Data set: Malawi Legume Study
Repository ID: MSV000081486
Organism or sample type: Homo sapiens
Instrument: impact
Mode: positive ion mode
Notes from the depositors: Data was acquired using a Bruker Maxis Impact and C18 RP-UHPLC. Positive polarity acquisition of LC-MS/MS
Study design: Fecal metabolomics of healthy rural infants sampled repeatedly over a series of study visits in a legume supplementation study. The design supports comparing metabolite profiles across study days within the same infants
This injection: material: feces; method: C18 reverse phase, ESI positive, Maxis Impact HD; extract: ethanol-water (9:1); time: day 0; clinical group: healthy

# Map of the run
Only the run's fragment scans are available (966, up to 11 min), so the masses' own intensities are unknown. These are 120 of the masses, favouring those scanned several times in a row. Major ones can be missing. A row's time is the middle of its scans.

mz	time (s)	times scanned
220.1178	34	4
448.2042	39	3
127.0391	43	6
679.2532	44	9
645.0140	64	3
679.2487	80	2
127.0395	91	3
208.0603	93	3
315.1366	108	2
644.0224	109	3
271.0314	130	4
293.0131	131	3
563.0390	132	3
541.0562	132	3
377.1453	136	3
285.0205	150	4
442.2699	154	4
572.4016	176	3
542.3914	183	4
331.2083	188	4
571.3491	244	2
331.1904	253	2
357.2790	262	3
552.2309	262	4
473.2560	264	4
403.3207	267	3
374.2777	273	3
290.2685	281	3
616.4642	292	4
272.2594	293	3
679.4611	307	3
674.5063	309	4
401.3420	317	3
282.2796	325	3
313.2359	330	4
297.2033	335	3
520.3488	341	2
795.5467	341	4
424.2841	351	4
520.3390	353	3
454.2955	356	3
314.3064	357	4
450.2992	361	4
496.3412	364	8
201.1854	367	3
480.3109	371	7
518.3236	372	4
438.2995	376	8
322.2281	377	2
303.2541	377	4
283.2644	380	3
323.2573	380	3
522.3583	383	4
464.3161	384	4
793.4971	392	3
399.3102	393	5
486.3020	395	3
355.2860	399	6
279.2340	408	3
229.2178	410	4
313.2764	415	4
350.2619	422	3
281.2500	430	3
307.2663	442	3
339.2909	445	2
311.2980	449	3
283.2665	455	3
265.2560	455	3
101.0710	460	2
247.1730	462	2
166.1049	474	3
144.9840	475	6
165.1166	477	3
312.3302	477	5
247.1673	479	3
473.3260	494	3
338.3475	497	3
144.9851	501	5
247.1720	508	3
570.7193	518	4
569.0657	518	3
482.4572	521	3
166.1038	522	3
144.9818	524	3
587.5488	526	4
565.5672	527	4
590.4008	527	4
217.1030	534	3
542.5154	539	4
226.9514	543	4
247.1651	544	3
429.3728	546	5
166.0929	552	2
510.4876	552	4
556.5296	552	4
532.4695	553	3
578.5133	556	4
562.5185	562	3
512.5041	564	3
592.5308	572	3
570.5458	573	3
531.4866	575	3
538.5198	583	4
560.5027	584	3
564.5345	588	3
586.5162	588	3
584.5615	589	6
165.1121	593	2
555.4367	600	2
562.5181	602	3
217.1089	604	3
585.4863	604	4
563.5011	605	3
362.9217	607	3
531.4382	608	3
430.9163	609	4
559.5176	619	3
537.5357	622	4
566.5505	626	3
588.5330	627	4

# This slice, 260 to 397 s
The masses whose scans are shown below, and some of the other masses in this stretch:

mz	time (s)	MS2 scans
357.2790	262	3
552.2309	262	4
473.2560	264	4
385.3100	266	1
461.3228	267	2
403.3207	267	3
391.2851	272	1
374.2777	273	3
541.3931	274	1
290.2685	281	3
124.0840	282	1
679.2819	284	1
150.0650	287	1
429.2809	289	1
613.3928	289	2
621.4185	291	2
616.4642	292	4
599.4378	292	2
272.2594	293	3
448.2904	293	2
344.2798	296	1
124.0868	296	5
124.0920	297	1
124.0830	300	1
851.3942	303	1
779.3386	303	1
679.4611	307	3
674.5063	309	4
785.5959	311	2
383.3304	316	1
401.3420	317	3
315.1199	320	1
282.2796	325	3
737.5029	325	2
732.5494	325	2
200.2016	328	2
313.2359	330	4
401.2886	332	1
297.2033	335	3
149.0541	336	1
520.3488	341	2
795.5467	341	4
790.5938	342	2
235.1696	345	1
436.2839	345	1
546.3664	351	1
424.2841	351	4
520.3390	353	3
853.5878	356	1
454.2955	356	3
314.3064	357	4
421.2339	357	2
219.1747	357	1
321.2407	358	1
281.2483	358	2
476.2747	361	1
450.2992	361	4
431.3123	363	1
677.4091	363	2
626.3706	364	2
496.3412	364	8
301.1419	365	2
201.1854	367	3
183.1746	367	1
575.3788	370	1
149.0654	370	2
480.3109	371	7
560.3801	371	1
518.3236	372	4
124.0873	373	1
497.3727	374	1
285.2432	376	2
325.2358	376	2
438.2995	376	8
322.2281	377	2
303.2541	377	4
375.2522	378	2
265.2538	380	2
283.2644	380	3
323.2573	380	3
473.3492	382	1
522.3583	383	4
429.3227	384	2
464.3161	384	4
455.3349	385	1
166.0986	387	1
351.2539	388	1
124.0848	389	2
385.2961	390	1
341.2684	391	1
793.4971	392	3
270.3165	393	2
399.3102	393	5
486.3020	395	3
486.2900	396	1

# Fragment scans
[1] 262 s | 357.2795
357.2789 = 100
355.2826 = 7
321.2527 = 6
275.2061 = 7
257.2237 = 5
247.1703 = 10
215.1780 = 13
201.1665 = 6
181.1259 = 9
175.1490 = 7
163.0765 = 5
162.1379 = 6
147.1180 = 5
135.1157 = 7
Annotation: Ion formula probably C24H37O2+.

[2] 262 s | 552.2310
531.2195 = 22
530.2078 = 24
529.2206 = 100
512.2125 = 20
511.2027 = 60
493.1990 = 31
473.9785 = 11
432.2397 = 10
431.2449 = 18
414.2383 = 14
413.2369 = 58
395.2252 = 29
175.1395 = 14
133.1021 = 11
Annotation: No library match. No formula scored well. By mass alone: 133.1021 C10H13+.

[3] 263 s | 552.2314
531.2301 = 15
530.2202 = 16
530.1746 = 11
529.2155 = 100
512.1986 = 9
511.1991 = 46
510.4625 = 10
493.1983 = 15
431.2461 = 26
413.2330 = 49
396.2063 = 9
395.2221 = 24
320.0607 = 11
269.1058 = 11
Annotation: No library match. No formula scored well.

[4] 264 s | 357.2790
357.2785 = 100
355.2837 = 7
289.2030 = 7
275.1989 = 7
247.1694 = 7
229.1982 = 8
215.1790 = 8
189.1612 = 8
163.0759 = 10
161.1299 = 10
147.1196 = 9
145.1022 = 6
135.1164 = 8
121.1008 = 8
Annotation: Composition C24H37O2+; not identified further. Possibly formed in the source.

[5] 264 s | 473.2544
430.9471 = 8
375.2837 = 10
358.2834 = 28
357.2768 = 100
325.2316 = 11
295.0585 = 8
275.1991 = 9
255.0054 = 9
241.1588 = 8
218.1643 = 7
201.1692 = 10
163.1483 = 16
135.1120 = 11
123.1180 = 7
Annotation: Ion formula probably C24H41O7S+. Much of the strong signal is not assigned to this ion.

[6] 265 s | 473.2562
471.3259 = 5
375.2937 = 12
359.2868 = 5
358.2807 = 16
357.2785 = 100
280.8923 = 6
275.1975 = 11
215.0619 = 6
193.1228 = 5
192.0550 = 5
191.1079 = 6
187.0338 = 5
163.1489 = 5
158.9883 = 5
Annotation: Likely formula C24H40O7S ([M+H]+, ion C24H41O7S+). Much of the strong signal is not assigned to this ion.

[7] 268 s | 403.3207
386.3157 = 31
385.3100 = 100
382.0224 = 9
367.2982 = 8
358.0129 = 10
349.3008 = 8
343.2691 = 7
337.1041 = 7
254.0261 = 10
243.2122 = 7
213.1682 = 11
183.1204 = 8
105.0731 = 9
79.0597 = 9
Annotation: Ion formula probably C26H43O3+. Confidence 0.80.
Peaks:
243.2122 C18H27+
367.2982 C26H39O+
385.3100 C26H41O2+

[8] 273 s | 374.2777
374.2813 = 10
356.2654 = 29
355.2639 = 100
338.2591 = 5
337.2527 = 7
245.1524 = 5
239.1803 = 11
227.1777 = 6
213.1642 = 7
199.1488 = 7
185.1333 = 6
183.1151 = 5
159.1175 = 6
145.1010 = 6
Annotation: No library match. Candidate ion formulas, none certain: C22H36N3O2+ 0.18. By mass alone: 159.1175 C12H15+.

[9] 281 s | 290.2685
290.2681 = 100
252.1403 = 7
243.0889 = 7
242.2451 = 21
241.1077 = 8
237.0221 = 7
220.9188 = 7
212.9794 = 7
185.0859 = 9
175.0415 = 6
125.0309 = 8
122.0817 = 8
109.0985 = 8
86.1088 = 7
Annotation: Ion formula probably C16H36NO3+. This scan alone may not settle the call.

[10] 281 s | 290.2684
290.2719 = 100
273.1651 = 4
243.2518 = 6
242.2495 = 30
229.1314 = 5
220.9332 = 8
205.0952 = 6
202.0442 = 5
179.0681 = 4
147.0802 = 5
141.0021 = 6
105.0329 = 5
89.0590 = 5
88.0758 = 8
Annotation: Ion formula probably C16H36NO3+. This scan alone may not settle the call.

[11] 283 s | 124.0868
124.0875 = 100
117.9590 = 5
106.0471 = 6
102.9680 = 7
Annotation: Ion formula probably C6H10N3+.

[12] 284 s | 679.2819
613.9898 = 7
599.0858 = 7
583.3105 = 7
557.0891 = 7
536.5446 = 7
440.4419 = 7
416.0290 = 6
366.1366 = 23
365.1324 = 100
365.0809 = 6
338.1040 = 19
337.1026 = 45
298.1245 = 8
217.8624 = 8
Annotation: Ion formula probably C38H40ClN6O4+. Confidence 0.50.
Candidates for C38H39ClN6O4 [M+H]+, with the chance of each:
0.22 Cc1c(COc2ccc3c(c2C#N)CCC3N2CCC(C(=O)O)C2)cccc1-c1cccc(NC(=O)c2nc3c(n2C)CCN(C)C3)c1Cl
0.78 not listed
Peaks:
298.1245 C21H16NO+
583.3105 C38H39N4O2+

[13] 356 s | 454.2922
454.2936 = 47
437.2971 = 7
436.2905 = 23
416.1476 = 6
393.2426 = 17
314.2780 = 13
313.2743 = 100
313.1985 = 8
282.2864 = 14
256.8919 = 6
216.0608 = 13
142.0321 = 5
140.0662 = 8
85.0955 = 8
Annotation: LPE 16:0, C21H44NO7P, [M+H]+; lysophosphatidylethanolamine by its class-specific fragments.
Peaks:
313.2743 C19H37O3+
393.2426 C19H38O6P+
454.2936 C21H45NO7P+ (precursor)

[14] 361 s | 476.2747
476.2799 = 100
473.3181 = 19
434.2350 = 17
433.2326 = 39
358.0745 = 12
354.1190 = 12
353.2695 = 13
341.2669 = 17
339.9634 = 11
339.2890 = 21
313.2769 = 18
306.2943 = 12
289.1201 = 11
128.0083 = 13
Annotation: Appears at about the same time as scan 13, and together they fit one molecule, C21H44NO7P, as [M+H]+ there and [M+Na]+ here. So this ion is probably C21H44NNaO7P+.

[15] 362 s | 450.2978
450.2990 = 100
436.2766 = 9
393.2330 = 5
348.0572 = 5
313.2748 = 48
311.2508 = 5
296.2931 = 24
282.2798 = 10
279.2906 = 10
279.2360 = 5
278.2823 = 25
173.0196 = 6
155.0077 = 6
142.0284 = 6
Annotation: Ion formula probably C22H45NO6P+. This scan alone may not settle the call.

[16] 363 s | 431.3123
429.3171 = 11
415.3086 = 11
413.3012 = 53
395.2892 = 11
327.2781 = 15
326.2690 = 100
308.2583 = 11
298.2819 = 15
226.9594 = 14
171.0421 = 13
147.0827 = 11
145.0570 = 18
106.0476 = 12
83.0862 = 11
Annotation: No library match. Candidate ion formulas, none certain: C22H43N2O6+ 0.48. Neutral losses: H2O to 413.3012. By mass alone: 83.0862 C6H11+.

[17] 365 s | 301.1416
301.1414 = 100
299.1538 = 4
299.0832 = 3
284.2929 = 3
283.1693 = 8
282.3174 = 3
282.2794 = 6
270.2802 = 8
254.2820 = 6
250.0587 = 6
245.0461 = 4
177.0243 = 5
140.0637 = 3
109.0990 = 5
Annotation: Ion formula probably C16H22NaO4+. This scan alone may not settle the call.

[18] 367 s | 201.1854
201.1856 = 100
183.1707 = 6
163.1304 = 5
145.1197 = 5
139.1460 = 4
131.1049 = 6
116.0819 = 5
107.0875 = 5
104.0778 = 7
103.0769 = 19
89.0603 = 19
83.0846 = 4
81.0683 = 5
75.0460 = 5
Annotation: Likely formula C12H24O2 ([M+H]+, ion C12H25O2+).

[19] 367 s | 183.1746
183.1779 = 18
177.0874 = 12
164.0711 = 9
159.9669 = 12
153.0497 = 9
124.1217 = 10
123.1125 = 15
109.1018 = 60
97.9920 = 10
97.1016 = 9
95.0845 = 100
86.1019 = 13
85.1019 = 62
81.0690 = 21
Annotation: Appears at about the same time as scan 18, and the two masses fit one molecule, C12H24O2, as [M+H]+ there and [M+H-H2O]+ here. That would make the ion C12H23O+.

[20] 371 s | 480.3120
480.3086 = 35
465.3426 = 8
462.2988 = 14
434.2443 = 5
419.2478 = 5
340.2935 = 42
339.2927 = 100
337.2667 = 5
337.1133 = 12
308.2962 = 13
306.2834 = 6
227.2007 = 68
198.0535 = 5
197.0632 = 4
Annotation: A weak lead: LPE 18:1, C23H46NO7P, [M+H]+. Confidence 0.58.
Peaks:
198.0535 C5H13NO5P+
227.2007 C14H27O2+
308.2962 C20H38NO+
339.2927 C21H39O3+
462.2988 C23H45NO6P+
480.3086 C23H47NO7P+ (precursor)

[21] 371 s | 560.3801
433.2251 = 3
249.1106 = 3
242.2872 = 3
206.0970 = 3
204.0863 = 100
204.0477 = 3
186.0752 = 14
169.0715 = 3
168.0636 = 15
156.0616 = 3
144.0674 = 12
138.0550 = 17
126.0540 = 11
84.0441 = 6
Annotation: Ion formula probably C29H54NO9+. Confidence 0.80.
Peaks:
84.0441 C4H6NO+
138.0550 C7H8NO2+
186.0752 C8H12NO4+
204.0863 C8H14NO5+

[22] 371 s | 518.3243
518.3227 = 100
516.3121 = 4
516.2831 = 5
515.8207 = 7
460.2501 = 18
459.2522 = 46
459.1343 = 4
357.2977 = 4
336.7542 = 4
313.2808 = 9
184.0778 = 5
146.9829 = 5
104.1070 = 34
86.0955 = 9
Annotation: Probably LPC 16:0, C24H50NO7P, as [M+Na]+. Confidence 0.74.
Peaks:
86.0955 C5H12N+
104.1070 C5H14NO+
146.9829 C2H5NaO4P+
459.2522 C21H41NaO7P+
518.3227 C24H50NNaO7P+ (precursor)

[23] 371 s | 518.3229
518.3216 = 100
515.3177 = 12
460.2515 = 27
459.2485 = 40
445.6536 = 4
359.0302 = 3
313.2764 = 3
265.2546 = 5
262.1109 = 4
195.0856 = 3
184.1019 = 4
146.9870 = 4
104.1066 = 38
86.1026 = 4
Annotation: Probably LPC 16:0, C24H50NO7P, as [M+Na]+. Confidence 0.74.
Peaks:
104.1066 C5H14NO+
265.2546 C18H33O+
313.2764 C19H37O3+
459.2485 C21H41NaO7P+
518.3216 C24H50NNaO7P+ (precursor)

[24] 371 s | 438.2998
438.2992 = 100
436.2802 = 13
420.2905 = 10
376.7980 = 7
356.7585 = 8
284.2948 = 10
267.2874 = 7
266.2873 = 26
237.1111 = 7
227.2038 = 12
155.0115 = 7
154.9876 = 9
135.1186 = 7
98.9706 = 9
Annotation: Ion formula probably C21H45NO6P+. This scan alone may not settle the call.

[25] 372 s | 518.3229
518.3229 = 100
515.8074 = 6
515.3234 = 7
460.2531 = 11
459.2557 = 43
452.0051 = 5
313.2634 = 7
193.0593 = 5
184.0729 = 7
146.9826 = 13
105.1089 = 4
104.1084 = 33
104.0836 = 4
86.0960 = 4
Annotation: Composition C24H50NNaO7P+; not identified further.

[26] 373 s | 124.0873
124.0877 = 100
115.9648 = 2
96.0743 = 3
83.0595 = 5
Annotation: Ion formula probably C6H10N3+.

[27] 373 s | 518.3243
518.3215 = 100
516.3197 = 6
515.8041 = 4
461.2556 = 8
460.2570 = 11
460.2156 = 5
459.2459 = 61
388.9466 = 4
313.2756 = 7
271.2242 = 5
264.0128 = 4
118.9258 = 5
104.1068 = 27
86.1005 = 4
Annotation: Probably LPC 16:0, C24H50NO7P, as [M+Na]+. Confidence 0.74.
Peaks:
104.1068 C5H14NO+
313.2756 C19H37O3+
459.2459 C21H41NaO7P+
518.3215 C24H50NNaO7P+ (precursor)

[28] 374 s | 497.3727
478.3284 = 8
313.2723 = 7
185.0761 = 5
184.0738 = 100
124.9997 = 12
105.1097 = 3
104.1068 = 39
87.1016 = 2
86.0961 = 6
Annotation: Ion formula probably C24H54N2O6P+. Another ion of the same compound would help confirm this. Confidence 0.65.
Peaks:
86.0961 C5H12N+
104.1068 C5H14NO+
184.0738 C5H15NO4P+
313.2723 C19H37O3+

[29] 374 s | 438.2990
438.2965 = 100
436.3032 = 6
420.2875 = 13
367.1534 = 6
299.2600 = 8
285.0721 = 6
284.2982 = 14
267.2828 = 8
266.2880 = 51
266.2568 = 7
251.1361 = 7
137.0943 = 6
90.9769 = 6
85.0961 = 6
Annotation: Ion formula probably C21H45NO6P+.

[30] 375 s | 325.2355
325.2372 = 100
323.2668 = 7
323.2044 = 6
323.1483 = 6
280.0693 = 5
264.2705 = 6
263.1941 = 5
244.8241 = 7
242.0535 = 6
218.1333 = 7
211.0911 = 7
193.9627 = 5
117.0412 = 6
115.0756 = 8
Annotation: Composition C17H34NaO4+; not identified further. Another ion of the same compound would help confirm this.

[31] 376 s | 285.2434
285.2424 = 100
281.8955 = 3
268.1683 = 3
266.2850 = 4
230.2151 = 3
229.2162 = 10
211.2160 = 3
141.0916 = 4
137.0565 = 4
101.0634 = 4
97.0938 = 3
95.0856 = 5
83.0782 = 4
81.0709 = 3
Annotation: Likely formula C17H32O3 ([M+H]+, ion C17H33O3+).

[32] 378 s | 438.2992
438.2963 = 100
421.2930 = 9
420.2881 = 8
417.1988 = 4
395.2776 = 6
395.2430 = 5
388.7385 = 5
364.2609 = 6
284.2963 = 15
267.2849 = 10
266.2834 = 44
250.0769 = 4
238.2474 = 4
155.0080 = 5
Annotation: A weak lead: LPE O-16:1, C21H44NO6P, [M+H]+. Confidence 0.58.
Peaks:
266.2834 C18H36N+
284.2963 C18H38NO+
364.2609 C18H39NO4P+
420.2881 C21H43NO5P+
438.2963 C21H45NO6P+ (precursor)

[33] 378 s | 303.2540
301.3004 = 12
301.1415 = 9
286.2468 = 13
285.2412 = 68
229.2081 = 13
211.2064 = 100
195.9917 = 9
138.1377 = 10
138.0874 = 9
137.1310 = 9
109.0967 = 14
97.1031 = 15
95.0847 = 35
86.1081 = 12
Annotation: A weak lead: MG 14:0, C17H34O4, [M+H]+. This scan alone may not settle the call. Confidence 0.51.
Peaks:
95.0847 C7H11+
211.2064 C14H27O+
285.2412 C17H33O3+

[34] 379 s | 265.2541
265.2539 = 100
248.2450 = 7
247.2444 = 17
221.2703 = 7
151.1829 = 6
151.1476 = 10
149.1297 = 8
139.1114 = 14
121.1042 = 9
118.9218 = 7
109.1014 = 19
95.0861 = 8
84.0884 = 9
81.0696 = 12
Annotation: Composition C18H33O+; not identified further.

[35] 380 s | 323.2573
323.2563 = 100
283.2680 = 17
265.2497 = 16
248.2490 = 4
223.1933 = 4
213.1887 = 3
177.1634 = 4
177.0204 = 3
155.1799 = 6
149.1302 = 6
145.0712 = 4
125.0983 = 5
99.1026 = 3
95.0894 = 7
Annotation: Composition C20H35O3+; not identified further. This scan alone may not settle the call.

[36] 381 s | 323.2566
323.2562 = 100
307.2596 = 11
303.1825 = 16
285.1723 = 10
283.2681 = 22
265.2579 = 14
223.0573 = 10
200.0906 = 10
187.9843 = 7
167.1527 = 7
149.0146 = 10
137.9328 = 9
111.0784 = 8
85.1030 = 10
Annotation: Ion formula probably C20H35O3+. This scan alone may not settle the call.

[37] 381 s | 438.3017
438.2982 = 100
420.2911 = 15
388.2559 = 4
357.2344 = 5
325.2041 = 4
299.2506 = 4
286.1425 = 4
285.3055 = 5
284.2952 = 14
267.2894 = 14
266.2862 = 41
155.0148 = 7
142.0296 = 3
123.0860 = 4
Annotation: Ion formula probably C21H45NO6P+. This scan alone may not settle the call. Confidence 0.85.
Peaks:
266.2862 C18H36N+
284.2952 C18H38NO+
286.1425 C10H25NO6P+
420.2911 C21H43NO5P+
438.2982 C21H45NO6P+ (precursor)

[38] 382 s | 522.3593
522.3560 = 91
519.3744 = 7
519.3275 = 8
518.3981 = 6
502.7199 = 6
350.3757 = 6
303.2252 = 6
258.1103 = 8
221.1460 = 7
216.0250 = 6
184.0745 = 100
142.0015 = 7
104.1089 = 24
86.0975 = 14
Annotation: Ion formula probably C26H53NO7P+. Confidence 0.76. Likely class: Glycerophospholipids.
Peaks:
86.0975 C5H12N+
184.0745 C5H15NO4P+
258.1103 C8H21NO6P+
522.3560 C26H53NO7P+ (precursor)

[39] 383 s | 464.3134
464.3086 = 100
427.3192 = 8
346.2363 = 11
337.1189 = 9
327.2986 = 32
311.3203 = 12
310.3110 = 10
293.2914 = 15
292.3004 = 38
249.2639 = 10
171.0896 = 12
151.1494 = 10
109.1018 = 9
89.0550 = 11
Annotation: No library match. No formula scored well. By mass alone: 151.1494 C11H19+, 109.1018 C8H13+.

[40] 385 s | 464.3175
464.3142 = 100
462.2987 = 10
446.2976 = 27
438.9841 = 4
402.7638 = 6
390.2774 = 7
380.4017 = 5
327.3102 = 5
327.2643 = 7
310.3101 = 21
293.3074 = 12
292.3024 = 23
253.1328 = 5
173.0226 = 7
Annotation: Ion formula probably C23H47NO6P+. This scan alone may not settle the call.

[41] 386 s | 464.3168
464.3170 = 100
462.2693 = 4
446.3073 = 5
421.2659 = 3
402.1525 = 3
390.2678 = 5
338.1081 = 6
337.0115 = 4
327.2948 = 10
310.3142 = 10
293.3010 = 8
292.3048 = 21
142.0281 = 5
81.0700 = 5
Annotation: Ion formula probably C23H47NO6P+. This scan alone may not settle the call.

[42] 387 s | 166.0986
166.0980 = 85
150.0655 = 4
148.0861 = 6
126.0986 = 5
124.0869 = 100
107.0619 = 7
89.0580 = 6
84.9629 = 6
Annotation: Likely formula C8H11N3O ([M+H]+, ion C8H12N3O+). Confidence 0.82.
Peaks:
107.0619 C6H7N2+
124.0869 C6H10N3+
148.0861 C8H10N3+
150.0655 C7H8N3O+
166.0980 C8H12N3O+ (precursor)

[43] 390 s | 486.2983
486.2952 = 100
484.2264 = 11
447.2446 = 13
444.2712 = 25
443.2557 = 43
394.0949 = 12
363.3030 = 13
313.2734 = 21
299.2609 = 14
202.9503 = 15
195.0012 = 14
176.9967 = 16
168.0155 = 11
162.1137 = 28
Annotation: Ion formula probably C23H46NNaO6P+. Another ion of the same compound would help confirm this.

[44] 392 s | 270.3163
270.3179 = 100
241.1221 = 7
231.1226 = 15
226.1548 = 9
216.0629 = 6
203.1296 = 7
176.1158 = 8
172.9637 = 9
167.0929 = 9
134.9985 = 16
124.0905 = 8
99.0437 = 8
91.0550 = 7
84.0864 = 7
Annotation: Ion formula probably C18H40N+.

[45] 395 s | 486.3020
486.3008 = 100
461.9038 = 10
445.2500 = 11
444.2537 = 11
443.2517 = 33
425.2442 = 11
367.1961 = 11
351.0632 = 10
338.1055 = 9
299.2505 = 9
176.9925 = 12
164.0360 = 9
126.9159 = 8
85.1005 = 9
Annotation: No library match. No formula scored well. By mass alone: 85.1005 C6H13+.

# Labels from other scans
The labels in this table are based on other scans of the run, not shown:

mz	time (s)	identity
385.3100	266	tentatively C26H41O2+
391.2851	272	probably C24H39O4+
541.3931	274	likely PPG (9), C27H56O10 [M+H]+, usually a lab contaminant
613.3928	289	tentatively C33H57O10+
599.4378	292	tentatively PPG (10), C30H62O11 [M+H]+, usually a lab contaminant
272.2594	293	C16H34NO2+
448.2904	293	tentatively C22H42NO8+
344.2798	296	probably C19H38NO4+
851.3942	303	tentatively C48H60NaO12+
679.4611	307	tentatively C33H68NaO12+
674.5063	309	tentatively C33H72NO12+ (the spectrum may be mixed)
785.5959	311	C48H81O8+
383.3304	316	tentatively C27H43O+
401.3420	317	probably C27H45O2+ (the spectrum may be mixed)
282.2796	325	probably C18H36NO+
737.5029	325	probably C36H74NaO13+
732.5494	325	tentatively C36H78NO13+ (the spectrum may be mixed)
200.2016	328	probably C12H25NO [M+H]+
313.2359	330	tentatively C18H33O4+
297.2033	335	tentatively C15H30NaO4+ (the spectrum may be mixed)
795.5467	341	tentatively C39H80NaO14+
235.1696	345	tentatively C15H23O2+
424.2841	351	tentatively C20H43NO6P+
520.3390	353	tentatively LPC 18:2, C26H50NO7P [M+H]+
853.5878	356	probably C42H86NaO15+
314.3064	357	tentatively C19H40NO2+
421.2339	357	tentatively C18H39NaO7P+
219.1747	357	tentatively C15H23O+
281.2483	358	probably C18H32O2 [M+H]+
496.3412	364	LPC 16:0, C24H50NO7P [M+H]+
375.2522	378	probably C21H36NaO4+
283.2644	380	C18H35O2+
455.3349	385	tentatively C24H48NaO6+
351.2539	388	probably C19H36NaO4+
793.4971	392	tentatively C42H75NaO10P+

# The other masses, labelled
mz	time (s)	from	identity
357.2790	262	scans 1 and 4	tentatively C24H37O2+
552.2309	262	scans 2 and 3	unknown
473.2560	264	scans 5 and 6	probably C24H40O7S [M+H]+ (the spectrum may be mixed)
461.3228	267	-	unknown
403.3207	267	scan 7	tentatively C26H43O3+
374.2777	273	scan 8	unknown
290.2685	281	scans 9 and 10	tentatively C16H36NO3+
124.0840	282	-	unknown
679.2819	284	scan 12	tentatively C38H40ClN6O4+
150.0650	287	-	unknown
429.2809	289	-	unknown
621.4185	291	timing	probably [M+Na]+ of the molecule that gives 599.4378 (tentatively PPG (10)), usually a lab contaminant
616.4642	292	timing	probably [M+NH4]+ of the molecule that gives 599.4378 (tentatively PPG (10)), usually a lab contaminant
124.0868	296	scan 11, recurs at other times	tentatively C6H10N3+ (perhaps background, or a peak's tail)
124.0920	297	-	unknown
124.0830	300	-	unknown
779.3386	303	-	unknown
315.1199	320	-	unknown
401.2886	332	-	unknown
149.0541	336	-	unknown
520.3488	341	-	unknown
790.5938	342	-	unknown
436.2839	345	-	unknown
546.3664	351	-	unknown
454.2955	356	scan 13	LPE 16:0, C21H44NO7P [M+H]+
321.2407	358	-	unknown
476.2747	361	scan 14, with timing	probably [M+Na]+ of the molecule that gives 454.2955 (LPE 16:0)
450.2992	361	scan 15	tentatively C22H45NO6P+
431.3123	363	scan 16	unknown
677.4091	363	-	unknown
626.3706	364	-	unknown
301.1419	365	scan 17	tentatively C16H22NaO4+
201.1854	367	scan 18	probably C12H24O2 [M+H]+
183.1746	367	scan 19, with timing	probably [M+H-H2O]+ of the molecule that gives 201.1854 (C12H24O2)
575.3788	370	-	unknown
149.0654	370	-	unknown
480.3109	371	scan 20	tentatively LPE 18:1, C23H46NO7P [M+H]+
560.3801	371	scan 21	tentatively C29H54NO9+
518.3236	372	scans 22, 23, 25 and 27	likely LPC 16:0, C24H50NO7P [M+Na]+
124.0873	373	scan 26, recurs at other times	tentatively C6H10N3+ (perhaps background, or a peak's tail)
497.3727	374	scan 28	tentatively C24H54N2O6P+
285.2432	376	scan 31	probably C17H32O3 [M+H]+
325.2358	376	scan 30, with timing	probably [M+Na]+ of the molecule that gives 303.2541 (tentatively MG 14:0)
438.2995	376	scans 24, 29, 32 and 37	tentatively LPE O-16:1, C21H44NO6P [M+H]+
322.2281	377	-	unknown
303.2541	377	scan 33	tentatively MG 14:0, C17H34O4 [M+H]+
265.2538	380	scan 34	probably C18H33O+
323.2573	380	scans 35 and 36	probably C20H35O3+
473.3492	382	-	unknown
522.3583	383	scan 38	tentatively C26H53NO7P+
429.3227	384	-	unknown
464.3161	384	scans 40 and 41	tentatively C23H47NO6P+
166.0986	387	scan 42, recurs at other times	probably C8H11N3O [M+H]+ (perhaps background, or a peak's tail)
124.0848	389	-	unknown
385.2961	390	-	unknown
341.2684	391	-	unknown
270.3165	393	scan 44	tentatively C18H40N+
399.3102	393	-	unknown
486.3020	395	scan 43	tentatively C23H46NNaO6P+
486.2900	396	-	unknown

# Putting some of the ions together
- At 292 s, 3 masses probably come from one molecule, tentatively PPG (10) (C30H62O11), usually a lab contaminant: 599.4378 [M+H]+, 621.4185 [M+Na]+ and 616.4642 [M+NH4]+.
- At 356 s, 2 masses probably come from one molecule, LPE 16:0 (C21H44NO7P): 454.2955 [M+H]+ and 476.2747 [M+Na]+.
- At 367 s, 2 masses probably come from one molecule, C12H24O2: 201.1854 [M+H]+ and 183.1746 [M+H-H2O]+.
- At 377 s, 2 masses probably come from one molecule, tentatively MG 14:0 (C17H34O4): 303.2541 [M+H]+ and 325.2358 [M+Na]+.